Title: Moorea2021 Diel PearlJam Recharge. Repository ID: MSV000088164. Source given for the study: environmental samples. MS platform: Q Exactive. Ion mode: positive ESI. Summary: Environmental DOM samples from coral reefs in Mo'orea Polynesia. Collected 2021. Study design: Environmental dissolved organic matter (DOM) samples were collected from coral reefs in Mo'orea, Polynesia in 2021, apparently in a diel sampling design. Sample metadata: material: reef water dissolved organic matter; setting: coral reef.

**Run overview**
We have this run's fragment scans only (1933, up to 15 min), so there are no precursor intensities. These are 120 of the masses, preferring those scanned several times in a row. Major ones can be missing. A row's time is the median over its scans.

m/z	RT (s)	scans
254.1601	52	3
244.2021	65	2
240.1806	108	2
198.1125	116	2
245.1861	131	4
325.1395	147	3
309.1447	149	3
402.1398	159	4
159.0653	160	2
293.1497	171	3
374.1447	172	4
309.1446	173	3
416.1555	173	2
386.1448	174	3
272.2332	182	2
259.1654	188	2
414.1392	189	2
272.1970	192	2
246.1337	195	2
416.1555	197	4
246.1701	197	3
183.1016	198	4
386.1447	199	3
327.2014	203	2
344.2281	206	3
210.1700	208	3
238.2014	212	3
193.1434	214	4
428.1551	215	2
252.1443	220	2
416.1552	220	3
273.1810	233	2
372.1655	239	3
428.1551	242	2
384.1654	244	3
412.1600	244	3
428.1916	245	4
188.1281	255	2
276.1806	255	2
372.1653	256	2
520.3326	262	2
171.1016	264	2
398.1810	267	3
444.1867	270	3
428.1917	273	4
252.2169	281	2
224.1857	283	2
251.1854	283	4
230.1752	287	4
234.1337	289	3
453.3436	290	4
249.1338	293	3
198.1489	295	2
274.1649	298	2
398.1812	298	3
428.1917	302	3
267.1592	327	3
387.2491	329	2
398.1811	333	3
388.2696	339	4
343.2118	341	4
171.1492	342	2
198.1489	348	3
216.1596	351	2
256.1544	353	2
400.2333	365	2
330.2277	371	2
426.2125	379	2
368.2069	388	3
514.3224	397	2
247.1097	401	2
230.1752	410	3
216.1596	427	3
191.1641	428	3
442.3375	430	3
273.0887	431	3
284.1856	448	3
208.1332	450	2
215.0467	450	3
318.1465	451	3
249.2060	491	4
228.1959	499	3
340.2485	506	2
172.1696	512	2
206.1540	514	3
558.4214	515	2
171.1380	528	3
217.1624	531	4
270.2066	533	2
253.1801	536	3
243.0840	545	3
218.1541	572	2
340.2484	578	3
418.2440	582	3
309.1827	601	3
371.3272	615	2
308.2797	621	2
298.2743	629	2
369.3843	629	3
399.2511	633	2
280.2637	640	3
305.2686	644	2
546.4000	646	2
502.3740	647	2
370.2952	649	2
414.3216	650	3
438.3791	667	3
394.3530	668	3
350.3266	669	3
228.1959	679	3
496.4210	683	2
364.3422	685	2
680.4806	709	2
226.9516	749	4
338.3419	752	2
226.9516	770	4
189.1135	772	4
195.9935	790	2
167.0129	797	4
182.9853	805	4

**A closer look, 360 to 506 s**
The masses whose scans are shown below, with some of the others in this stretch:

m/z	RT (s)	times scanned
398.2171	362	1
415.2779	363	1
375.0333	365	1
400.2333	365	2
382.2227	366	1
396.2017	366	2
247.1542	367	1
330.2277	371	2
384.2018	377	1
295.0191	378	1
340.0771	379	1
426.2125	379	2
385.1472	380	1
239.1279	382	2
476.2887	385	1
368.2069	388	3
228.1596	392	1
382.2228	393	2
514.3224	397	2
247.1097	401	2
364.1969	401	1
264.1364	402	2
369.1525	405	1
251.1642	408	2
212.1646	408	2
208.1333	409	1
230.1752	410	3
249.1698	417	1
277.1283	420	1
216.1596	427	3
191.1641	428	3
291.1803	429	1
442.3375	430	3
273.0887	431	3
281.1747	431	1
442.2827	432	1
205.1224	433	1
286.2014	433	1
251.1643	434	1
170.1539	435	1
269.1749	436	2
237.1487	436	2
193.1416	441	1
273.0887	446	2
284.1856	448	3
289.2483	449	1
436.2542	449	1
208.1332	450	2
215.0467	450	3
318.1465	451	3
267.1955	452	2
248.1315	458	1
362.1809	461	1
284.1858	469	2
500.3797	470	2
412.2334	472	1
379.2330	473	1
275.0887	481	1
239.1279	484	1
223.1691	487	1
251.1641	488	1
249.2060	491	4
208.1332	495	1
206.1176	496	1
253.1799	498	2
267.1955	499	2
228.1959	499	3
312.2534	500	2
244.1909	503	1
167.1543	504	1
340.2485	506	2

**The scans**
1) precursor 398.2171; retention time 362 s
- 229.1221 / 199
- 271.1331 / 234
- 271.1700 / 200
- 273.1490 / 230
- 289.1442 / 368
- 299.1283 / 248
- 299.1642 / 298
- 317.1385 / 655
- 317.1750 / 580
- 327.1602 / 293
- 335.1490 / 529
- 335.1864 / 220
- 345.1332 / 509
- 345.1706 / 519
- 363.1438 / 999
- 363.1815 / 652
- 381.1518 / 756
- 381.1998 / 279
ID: Ion C20H32NO7+, likely [M+NH4]+ of C20H28O7; structure open. Estimated probability 0.97.
Annotated peaks:
271.1331 = C17H19O3+
271.1700 = C18H23O2+
273.1490 = C17H21O3+
289.1442 = C17H21O4+
299.1283 = C18H19O4+
299.1642 = C19H23O3+
317.1385 = C18H21O5+
317.1750 = C19H25O4+
327.1602 = C20H23O4+
335.1490 = C18H23O6+
335.1864 = C19H27O5+ (loss of CH5NO2)
345.1706 = C20H25O5+ (loss of 2 H2O + NH3)
363.1815 = C20H27O6+ (loss of H2O + NH3)

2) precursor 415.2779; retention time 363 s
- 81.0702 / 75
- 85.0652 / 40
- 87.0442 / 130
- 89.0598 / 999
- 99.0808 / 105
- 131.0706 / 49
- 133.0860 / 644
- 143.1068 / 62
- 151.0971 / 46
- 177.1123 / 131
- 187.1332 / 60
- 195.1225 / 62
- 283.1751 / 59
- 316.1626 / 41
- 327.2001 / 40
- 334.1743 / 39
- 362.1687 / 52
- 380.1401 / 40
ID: By mass alone: 143.1068 C8H15O2+, 133.0860 C6H13O3+, 99.0808 C6H11O+, 89.0598 C4H9O2+, 87.0442 C4H7O2+, 81.0702 C6H9+. No confident formula. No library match.

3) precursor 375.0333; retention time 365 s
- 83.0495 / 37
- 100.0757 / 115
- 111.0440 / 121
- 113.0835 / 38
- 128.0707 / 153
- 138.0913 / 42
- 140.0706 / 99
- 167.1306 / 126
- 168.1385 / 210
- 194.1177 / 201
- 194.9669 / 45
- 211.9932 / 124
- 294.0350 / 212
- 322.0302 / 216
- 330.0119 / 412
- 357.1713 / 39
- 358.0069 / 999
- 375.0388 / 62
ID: Precursor loses NH3 to 358.0069, CH3NO to 330.0119. By mass alone: 168.1385 C10H18NO+, 140.0706 C7H10NO2+, 128.0707 C6H10NO2+, 111.0440 C6H7O2+, 100.0757 C5H10NO+. Candidate ion formulas, none certain: C15H17Cl2N2O3S+, score 0.49; C11H12N4O9P+, score 0.48. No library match.

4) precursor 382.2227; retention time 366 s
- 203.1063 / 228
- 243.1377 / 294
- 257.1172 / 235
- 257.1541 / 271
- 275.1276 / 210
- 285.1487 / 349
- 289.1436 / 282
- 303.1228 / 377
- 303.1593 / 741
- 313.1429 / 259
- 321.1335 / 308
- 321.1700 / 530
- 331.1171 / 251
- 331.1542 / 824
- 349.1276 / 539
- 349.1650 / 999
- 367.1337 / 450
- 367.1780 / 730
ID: Ion C20H32NO6+, likely [M+NH4]+ of C20H28O6; structure open. Much of the strong signal is not assigned to this ion.

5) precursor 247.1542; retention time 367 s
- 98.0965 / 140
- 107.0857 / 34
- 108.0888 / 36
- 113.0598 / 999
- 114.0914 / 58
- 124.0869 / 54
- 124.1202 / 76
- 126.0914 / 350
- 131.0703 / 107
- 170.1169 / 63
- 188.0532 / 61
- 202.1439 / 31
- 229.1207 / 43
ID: Ion C12H23O5+, likely [M+H]+ of C12H22O5; structure open. A better scan would help confirm this. Estimated probability 0.84.
Annotated peaks:
113.0598 = C6H9O2+ (loss of C6H14O3)
131.0703 = C6H11O3+ (loss of C6H12O2)

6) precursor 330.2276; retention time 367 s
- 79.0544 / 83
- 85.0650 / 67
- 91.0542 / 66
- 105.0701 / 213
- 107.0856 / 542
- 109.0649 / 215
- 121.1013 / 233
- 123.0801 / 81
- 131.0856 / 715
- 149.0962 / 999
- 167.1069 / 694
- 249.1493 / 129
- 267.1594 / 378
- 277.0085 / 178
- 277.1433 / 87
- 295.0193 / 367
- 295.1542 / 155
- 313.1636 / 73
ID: Ion C17H32NO5+, likely [M+NH4]+ of C17H28O5; structure open. Estimated probability 0.78.
Annotated peaks:
79.0544 = C6H7+
85.0650 = C5H9O+
91.0542 = C7H7+
105.0701 = C8H9+
107.0856 = C8H11+
109.0649 = C7H9O+
121.1013 = C9H13+
123.0801 = C8H11O+
131.0856 = C10H11+
149.0962 = C10H13O+
167.1069 = C10H15O2+ (loss of C7H17NO3)
249.1493 = C15H21O3+
267.1594 = C15H23O4+

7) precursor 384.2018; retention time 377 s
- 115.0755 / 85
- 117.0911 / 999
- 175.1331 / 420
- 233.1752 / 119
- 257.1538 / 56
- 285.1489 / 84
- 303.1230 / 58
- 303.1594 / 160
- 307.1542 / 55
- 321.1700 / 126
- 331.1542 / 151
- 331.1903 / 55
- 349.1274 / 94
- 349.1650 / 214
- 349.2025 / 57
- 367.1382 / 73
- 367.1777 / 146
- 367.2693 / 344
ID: Ion C19H30NO7+, likely [M+NH4]+ of C19H26O7; structure open. Estimated probability 0.88.
Annotated peaks:
115.0755 = C6H11O2+
117.0911 = C6H13O2+
175.1331 = C9H19O3+
233.1752 = C12H25O4+ (loss of C7H5NO3)
257.1538 = C17H21O2+
285.1489 = C18H21O3+
303.1230 = C17H19O5+
303.1594 = C18H23O4+
307.1542 = C17H23O5+ (loss of C2H7NO2)
321.1700 = C18H25O5+ (loss of CH5NO2)
331.1542 = C19H23O5+ (loss of 2 H2O + NH3)
349.1650 = C19H25O6+ (loss of H2O + NH3)

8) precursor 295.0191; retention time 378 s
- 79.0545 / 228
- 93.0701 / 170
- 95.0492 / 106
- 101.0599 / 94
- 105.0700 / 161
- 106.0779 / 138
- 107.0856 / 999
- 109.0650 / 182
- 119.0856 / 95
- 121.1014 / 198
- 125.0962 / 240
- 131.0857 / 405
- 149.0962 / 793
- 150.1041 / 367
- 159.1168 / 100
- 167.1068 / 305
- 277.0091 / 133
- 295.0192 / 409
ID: Precursor loses H2O to 277.0091. By mass alone: 93.0701 C7H9+, 79.0545 C6H7+. No confident formula. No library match.

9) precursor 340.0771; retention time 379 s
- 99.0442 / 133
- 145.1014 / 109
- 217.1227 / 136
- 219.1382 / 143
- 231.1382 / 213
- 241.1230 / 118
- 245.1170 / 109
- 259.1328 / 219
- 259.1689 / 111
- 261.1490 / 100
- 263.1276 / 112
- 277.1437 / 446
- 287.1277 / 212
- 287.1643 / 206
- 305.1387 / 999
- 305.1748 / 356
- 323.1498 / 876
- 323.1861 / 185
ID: By mass alone: 99.0442 C5H7O2+. No confident formula. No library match.

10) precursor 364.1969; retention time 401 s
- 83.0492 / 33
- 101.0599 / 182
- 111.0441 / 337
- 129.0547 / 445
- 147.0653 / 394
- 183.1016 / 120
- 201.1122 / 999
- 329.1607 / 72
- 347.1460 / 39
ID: Tentatively 6-[4-(5-carboxypentanoyloxy)butoxy]-6-oxohexanoic acid, O=C(O)CCCCC(=O)OCCCCOC(=O)CCCCC(=O)O (C16H26O8, [M+NH4]+). Estimated probability 0.63. Likely class: Carboxylic acids and derivatives.
Candidates for C16H26O8 [M+NH4]+, with the chance of each:
6-[4-(5-carboxypentanoyloxy)butoxy]-6-oxohexanoic acid, O=C(O)CCCCC(=O)OCCCCOC(=O)CCCCC(=O)O 0.63
6-[3-(5-carboxypentanoyloxy)butoxy]-6-oxohexanoic acid, CC(CCOC(=O)CCCCC(=O)O)OC(=O)CCCCC(=O)O 0.15
none of these 0.22
Annotated peaks:
101.0599 = C5H9O2+
111.0441 = C6H7O2+
129.0547 = C6H9O3+
147.0653 = C6H11O4+
183.1016 = C10H15O3+ (loss of C6H15NO5)
201.1122 = C10H17O4+ (loss of C6H13NO4)
329.1607 = C16H25O7+ (loss of H2O + NH3)

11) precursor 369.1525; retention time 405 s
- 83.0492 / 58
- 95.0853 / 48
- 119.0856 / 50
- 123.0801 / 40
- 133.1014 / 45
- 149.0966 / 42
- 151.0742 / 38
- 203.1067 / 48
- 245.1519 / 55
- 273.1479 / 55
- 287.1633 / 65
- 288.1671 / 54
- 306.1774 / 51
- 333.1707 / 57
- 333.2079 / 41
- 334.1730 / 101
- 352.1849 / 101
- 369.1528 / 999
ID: Elutes with scan 10, and together they fit one molecule, C16H26O8, as [M+NH4]+ there and [M+Na]+ here. So this ion is probably C16H26NaO8+.

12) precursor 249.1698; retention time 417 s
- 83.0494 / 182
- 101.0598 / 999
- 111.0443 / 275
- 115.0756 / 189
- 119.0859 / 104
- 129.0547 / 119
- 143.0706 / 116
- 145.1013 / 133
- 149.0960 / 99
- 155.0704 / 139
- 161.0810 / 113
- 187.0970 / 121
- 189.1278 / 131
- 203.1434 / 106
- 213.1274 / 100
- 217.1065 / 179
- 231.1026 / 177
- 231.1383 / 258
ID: Tentative composition C12H25O5+. Estimated probability 0.51.
Annotated peaks:
83.0494 = C5H7O+
101.0598 = C5H9O2+ (loss of C7H16O3)
111.0443 = C6H7O2+
115.0756 = C6H11O2+ (loss of C6H14O3)
119.0859 = C9H11+
129.0547 = C6H9O3+
145.1013 = C11H13+
149.0960 = C10H13O+
161.0810 = C7H13O4+ (loss of C5H12O)
187.0970 = C9H15O4+

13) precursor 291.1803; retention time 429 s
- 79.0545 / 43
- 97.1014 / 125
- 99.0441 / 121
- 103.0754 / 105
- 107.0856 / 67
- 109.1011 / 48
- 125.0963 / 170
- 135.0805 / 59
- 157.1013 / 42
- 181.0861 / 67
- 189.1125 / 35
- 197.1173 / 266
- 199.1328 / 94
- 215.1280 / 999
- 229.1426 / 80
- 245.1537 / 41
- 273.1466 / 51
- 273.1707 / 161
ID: Ion C14H27O6+, likely [M+H]+ of C14H26O6; structure open. Estimated probability 0.97.
Candidates for C14H26O6 [M+H]+, with the chance of each:
O=C(CCCCCCCC(=O)OCCCO)OCCO (in silico) 0.10
COCCOCCOC(=O)CCCCCCCC(=O)O (in silico) 0.05
none of these 0.85
Annotated peaks:
79.0545 = C6H7+
97.1014 = C7H13+ (loss of C7H14O6)
99.0441 = C5H7O2+ (loss of C9H20O4)
103.0754 = C5H11O2+ (loss of C9H16O4)
107.0856 = C8H11+
109.1011 = C8H13+ (loss of C6H14O6)
125.0963 = C8H13O+ (loss of C6H14O5)
135.0805 = C9H11O+
157.1013 = C12H13+
197.1173 = C11H17O3+
199.1328 = C11H19O3+ (loss of C3H8O3)
215.1280 = C11H19O4+ (loss of C3H8O2)
273.1707 = C14H25O5+ (loss of H2O)

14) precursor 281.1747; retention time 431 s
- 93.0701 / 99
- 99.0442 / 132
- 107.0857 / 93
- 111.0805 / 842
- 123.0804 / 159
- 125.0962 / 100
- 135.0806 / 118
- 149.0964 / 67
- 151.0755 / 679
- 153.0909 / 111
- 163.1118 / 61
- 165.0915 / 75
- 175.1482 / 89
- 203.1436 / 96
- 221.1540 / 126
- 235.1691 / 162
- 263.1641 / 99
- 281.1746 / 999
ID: Composition C16H25O4+; not identified further. Estimated probability 1.00.
Annotated peaks:
93.0701 = C7H9+ (loss of C9H16O4)
99.0442 = C5H7O2+ (loss of C11H18O2)
107.0857 = C8H11+ (loss of C8H14O4)
111.0805 = C7H11O+ (loss of C9H14O3)
123.0804 = C8H11O+ (loss of C8H14O3)
125.0962 = C8H13O+ (loss of C8H12O3)
135.0806 = C9H11O+ (loss of C7H14O3)
149.0964 = C10H13O+ (loss of C6H12O3)
151.0755 = C9H11O2+ (loss of C7H14O2)
153.0909 = C9H13O2+ (loss of C7H12O2)
163.1118 = C11H15O+ (loss of C5H10O3)
165.0915 = C10H13O2+ (loss of C6H12O2)
175.1482 = C13H19+ (loss of C3H6O4)
203.1436 = C14H19O+ (loss of C2H6O3)
221.1540 = C14H21O2+ (loss of C2H4O2)
235.1691 = C15H23O2+ (loss of CH2O2)
263.1641 = C16H23O3+ (loss of H2O)
281.1746 = precursor

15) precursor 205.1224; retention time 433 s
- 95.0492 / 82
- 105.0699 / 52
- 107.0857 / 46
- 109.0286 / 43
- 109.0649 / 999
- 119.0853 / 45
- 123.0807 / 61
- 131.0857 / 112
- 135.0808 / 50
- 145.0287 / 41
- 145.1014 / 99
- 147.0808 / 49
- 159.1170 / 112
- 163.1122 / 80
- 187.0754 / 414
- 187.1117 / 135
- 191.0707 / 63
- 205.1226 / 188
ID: Composition C13H17O2+; not identified further. Estimated probability 1.00.
Annotated peaks:
95.0492 = C6H7O+ (loss of C7H10O)
105.0699 = C8H9+ (loss of C5H8O2)
107.0857 = C8H11+ (loss of C5H6O2)
109.0286 = C6H5O2+ (loss of C7H12)
109.0649 = C7H9O+ (loss of C6H8O)
119.0853 = C9H11+ (loss of C4H6O2)
123.0807 = C8H11O+ (loss of C5H6O)
131.0857 = C10H11+ (loss of C3H6O2)
135.0808 = C9H11O+ (loss of C4H6O)
145.1014 = C11H13+ (loss of C2H4O2)
147.0808 = C10H11O+ (loss of C3H6O)
159.1170 = C12H15+ (loss of CH2O2)
163.1122 = C11H15O+ (loss of C2H2O)
187.1117 = C13H15O+ (loss of H2O)
205.1226 = precursor

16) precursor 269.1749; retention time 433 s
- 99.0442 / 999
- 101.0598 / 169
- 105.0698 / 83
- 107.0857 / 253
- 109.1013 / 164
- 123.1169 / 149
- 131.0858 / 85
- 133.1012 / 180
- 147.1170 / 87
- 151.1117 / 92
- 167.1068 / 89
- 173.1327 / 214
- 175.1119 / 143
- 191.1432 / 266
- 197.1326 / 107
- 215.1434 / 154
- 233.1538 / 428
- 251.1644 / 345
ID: Composition C15H25O4+; not identified further. Estimated probability 1.00.
Annotated peaks:
99.0442 = C5H7O2+ (loss of C10H18O2)
101.0598 = C5H9O2+ (loss of C10H16O2)
105.0698 = C8H9+ (loss of C7H16O4)
107.0857 = C8H11+ (loss of C7H14O4)
109.1013 = C8H13+ (loss of C7H12O4)
123.1169 = C9H15+ (loss of C6H10O4)
131.0858 = C10H11+
133.1012 = C10H13+ (loss of C5H12O4)
147.1170 = C11H15+ (loss of C4H10O4)
151.1117 = C10H15O+ (loss of C5H10O3)
167.1068 = C10H15O2+ (loss of C5H10O2)
173.1327 = C13H17+
175.1119 = C12H15O+
191.1432 = C13H19O+ (loss of C2H6O3)
197.1326 = C15H17+
215.1434 = C15H19O+ (loss of 3 H2O)
233.1538 = C15H21O2+ (loss of 2 H2O)
251.1644 = C15H23O3+ (loss of H2O)

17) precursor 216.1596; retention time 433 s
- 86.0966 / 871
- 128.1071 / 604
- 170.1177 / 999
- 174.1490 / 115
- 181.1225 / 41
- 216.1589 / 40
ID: C11H21NO3, seen as [M+H]+; assigned to Ethyl 3-(N-butylacetamido)propionate, CCCCN(CCC(=O)OCC)C(C)=O. Estimated probability 0.96.
Candidates for C11H21NO3 [M+H]+, with the chance of each:
Ethyl 3-(N-butylacetamido)propionate, CCCCN(CCC(=O)OCC)C(C)=O 0.96
none of these 0.04
Annotated peaks:
86.0966 = C5H12N+ (loss of C6H10O3)
128.1071 = C7H14NO+ (*CN(CCCC)C(C)=O)
170.1177 = C9H16NO2+ (loss of C2H6O)
174.1490 = C9H20NO2+ (loss of C2H2O)
181.1225 = C11H17O2+ (loss of H2O + NH3)
216.1589 = precursor

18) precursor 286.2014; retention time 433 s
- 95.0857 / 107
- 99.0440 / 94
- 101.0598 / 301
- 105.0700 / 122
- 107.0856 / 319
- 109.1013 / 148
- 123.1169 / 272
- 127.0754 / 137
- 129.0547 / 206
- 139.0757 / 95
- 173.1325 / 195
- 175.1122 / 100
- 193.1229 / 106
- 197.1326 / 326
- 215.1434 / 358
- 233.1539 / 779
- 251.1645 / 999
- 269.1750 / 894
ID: Ion C15H28NO4+, likely [M+NH4]+ of C15H24O4; structure open. Estimated probability 0.98.
Annotated peaks:
95.0857 = C7H11+ (loss of C8H17NO4)
99.0440 = C5H7O2+ (loss of C10H21NO2)
101.0598 = C5H9O2+ (loss of C10H19NO2)
105.0700 = C8H9+
107.0856 = C8H11+ (loss of C7H17NO4)
109.1013 = C8H13+ (loss of C7H15NO4)
123.1169 = C9H15+ (loss of C6H13NO4)
127.0754 = C7H11O2+ (loss of C8H17NO2)
129.0547 = C6H9O3+ (loss of C9H19NO)
139.0757 = C8H11O2+ (loss of C7H17NO2)
173.1325 = C13H17+
175.1122 = C12H15O+
193.1229 = C12H17O2+
197.1326 = C15H17+
215.1434 = C15H19O+
233.1539 = C15H21O2+ (loss of 2 H2O + NH3)
251.1645 = C15H23O3+ (loss of H2O + NH3)
269.1750 = C15H25O4+ (loss of NH3)

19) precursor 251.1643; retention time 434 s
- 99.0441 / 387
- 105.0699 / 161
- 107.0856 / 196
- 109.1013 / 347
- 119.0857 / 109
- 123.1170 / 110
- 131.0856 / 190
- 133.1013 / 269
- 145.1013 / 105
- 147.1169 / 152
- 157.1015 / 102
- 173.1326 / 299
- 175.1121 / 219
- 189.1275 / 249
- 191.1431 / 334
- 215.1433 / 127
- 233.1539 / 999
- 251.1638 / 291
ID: Elutes with scan 18, and together they fit one molecule, C15H24O4, as [M+NH4]+ there and [M+H-H2O]+ here. So this ion is probably C15H23O3+.
Annotated peaks:
99.0441 = C5H7O2+ (loss of C10H16O)
105.0699 = C8H9+ (loss of C7H14O3)
107.0856 = C8H11+ (loss of C7H12O3)
109.1013 = C8H13+ (loss of C7H10O3)
119.0857 = C9H11+ (loss of C6H12O3)
123.1170 = C9H15+ (loss of C6H8O3)
131.0856 = C10H11+ (loss of C5H12O3)
133.1013 = C10H13+ (loss of C5H10O3)
145.1013 = C11H13+ (loss of C4H10O3)
147.1169 = C11H15+ (loss of C4H8O3)
157.1015 = C12H13+
173.1326 = C13H17+ (loss of C2H6O3)
175.1121 = C12H15O+ (loss of C3H8O2)
189.1275 = C13H17O+ (loss of C2H6O2)
191.1431 = C13H19O+ (loss of C2H4O2)
215.1433 = C15H19O+ (loss of 2 H2O)
233.1539 = C15H21O2+ (loss of H2O)
251.1638 = precursor

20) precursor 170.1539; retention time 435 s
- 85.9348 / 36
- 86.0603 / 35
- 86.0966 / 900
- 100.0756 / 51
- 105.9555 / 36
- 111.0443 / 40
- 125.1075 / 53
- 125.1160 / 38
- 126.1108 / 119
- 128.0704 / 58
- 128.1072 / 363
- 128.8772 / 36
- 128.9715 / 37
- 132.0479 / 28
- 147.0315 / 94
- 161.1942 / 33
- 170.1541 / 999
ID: Composition C10H20NO+; not identified further. May be an in-source fragment. Estimated probability 1.00.
Annotated peaks:
86.0966 = C5H12N+ (loss of C5H8O)
100.0756 = C5H10NO+ (loss of C5H10)
128.1072 = C7H14NO+ (loss of C3H6)
170.1541 = precursor

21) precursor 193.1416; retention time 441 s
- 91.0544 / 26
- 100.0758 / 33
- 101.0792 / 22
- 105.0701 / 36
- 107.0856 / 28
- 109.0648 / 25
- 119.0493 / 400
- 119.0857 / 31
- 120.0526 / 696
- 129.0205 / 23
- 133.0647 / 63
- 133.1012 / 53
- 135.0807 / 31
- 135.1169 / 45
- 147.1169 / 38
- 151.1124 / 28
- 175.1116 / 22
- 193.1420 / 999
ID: Composition C12H18NO+; not identified further. The selected precursor is its M+1 isotope peak.

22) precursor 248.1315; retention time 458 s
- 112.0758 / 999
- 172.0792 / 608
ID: Tentative composition C11H22NO3S+. Estimated probability 0.64.
Annotated peaks:
112.0758 = C6H10NO+ (loss of C5H12O2S)
172.0792 = C8H14NOS+ (loss of C3H8O2)

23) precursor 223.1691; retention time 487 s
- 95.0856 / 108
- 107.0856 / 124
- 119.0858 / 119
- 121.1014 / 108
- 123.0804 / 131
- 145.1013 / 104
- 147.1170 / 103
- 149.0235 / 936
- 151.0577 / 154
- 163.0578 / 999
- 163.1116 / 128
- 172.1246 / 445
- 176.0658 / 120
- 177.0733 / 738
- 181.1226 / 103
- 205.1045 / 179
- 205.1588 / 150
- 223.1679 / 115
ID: Ion C14H23O2+, likely [M+H]+ of C14H22O2; structure open. Much of the strong signal is not assigned to this ion.

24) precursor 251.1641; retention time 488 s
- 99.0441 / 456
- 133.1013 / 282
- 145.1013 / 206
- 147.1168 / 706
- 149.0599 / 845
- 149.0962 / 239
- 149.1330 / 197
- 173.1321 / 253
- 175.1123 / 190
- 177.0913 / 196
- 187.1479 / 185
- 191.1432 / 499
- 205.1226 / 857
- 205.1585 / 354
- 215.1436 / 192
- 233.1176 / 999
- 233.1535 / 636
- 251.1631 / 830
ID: Ion C15H23O3+, likely [M+H]+ of C15H22O3; structure open. Estimated probability 0.94.
Annotated peaks:
99.0441 = C5H7O2+ (loss of C10H16O)
133.1013 = C10H13+ (loss of C5H10O3)
145.1013 = C11H13+ (loss of C4H10O3)
147.1168 = C11H15+ (loss of C4H8O3)
149.0599 = C9H9O2+ (loss of C6H14O)
149.0962 = C10H13O+ (loss of C5H10O2)
149.1330 = C11H17+ (loss of C4H6O3)
173.1321 = C13H17+ (loss of C2H6O3)
175.1123 = C12H15O+ (loss of C3H8O2)
177.0913 = C11H13O2+ (loss of C4H10O)
187.1479 = C14H19+ (loss of CH2O2 + H2O)
191.1432 = C13H19O+ (loss of C2H4O2)
205.1226 = C13H17O2+ (loss of C2H6O)
205.1585 = C14H21O+ (loss of CH2O2)
215.1436 = C15H19O+ (loss of 2 H2O)
233.1535 = C15H21O2+ (loss of H2O)
251.1631 = precursor

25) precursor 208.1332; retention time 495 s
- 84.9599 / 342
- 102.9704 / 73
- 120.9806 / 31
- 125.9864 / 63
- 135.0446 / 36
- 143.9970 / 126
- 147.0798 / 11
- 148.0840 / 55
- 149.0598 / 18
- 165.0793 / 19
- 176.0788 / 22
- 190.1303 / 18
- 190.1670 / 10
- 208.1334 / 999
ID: Tentative composition C12H18NO2+. This ion alone may not settle the call.

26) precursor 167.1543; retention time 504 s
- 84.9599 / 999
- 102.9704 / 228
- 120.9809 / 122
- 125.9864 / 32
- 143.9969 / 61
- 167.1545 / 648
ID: Tentative composition C10H19N2+. This spectrum alone may not be enough to confirm it. Much of the strong signal is not assigned to this ion.

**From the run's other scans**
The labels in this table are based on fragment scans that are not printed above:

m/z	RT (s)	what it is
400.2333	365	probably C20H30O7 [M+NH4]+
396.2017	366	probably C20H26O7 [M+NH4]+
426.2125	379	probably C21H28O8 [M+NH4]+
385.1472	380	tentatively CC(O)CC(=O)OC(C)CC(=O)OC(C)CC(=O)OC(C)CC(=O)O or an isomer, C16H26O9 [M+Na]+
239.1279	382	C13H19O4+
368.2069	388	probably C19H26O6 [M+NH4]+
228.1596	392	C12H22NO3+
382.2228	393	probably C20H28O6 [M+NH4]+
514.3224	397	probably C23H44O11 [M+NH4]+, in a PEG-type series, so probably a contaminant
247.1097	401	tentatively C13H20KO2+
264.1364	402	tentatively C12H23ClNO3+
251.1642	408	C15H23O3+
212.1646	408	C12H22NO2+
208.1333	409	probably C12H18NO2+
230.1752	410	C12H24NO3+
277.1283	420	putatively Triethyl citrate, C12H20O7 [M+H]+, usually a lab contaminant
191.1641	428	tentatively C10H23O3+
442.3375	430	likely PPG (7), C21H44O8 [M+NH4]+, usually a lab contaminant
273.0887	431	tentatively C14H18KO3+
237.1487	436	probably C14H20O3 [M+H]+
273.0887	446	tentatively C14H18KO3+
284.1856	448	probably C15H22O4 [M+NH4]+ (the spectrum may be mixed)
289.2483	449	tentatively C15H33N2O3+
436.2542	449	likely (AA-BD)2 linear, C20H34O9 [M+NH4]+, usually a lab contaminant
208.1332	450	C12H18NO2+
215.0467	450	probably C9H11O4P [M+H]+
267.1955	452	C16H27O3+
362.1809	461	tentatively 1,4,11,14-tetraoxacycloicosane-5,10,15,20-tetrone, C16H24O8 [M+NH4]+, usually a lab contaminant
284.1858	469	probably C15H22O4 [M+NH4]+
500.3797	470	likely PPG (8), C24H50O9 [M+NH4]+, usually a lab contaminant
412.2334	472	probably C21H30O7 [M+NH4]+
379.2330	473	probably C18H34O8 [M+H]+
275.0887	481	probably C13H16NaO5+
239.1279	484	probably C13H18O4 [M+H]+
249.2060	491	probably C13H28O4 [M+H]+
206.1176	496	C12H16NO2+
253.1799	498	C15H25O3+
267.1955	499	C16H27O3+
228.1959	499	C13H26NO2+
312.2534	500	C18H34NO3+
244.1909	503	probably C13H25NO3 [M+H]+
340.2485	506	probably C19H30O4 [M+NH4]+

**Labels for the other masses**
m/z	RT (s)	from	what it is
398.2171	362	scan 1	probably C20H28O7 [M+NH4]+
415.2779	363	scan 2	unlabelled
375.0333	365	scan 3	unlabelled
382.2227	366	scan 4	probably C20H28O6 [M+NH4]+ (the spectrum may be mixed)
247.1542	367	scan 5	probably C12H22O5 [M+H]+
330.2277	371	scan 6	probably C17H28O5 [M+NH4]+
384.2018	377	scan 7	probably C19H26O7 [M+NH4]+
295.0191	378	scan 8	unlabelled
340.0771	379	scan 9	unlabelled
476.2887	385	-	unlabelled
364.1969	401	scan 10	tentatively 6-[4-(5-carboxypentanoyloxy)butoxy]-6-oxohexanoic acid, C16H26O8 [M+NH4]+, usually a lab contaminant
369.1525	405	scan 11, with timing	probably [M+Na]+ of the molecule that gives 364.1969 (C16H26O8), usually a lab contaminant
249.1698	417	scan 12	tentatively C12H25O5+
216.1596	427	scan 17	Ethyl 3-(N-butylacetamido)propionate, C11H21NO3 [M+H]+
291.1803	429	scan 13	probably C14H26O6 [M+H]+
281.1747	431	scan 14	C16H25O4+
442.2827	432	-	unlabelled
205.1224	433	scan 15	C13H17O2+
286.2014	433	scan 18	probably C15H24O4 [M+NH4]+
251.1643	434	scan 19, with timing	probably [M+H-H2O]+ of the molecule that gives 286.2014 (C15H24O4)
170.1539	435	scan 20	C10H20NO+
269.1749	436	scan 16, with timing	probably [M+H]+ of the molecule that gives 286.2014 (C15H24O4)
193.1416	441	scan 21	perhaps an isotope peak of C12H18NO+
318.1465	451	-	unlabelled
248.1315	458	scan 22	tentatively C11H22NO3S+
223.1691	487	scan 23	probably C14H22O2 [M+H]+ (the spectrum may be mixed)
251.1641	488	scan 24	probably C15H22O3 [M+H]+
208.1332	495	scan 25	tentatively C12H18NO2+
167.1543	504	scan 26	tentatively C10H19N2+ (the spectrum may be mixed)

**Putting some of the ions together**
- At 401 s, 2 masses probably come from one molecule, tentatively 6-[4-(5-carboxypentanoyloxy)butoxy]-6-oxohexanoic acid (C16H26O8), usually a lab contaminant: 364.1969 [M+NH4]+ and 369.1525 [M+Na]+.
- At 433 s, 3 masses probably come from one molecule, C15H24O4: 286.2014 [M+NH4]+, 269.1749 [M+H]+ and 251.1643 [M+H-H2O]+.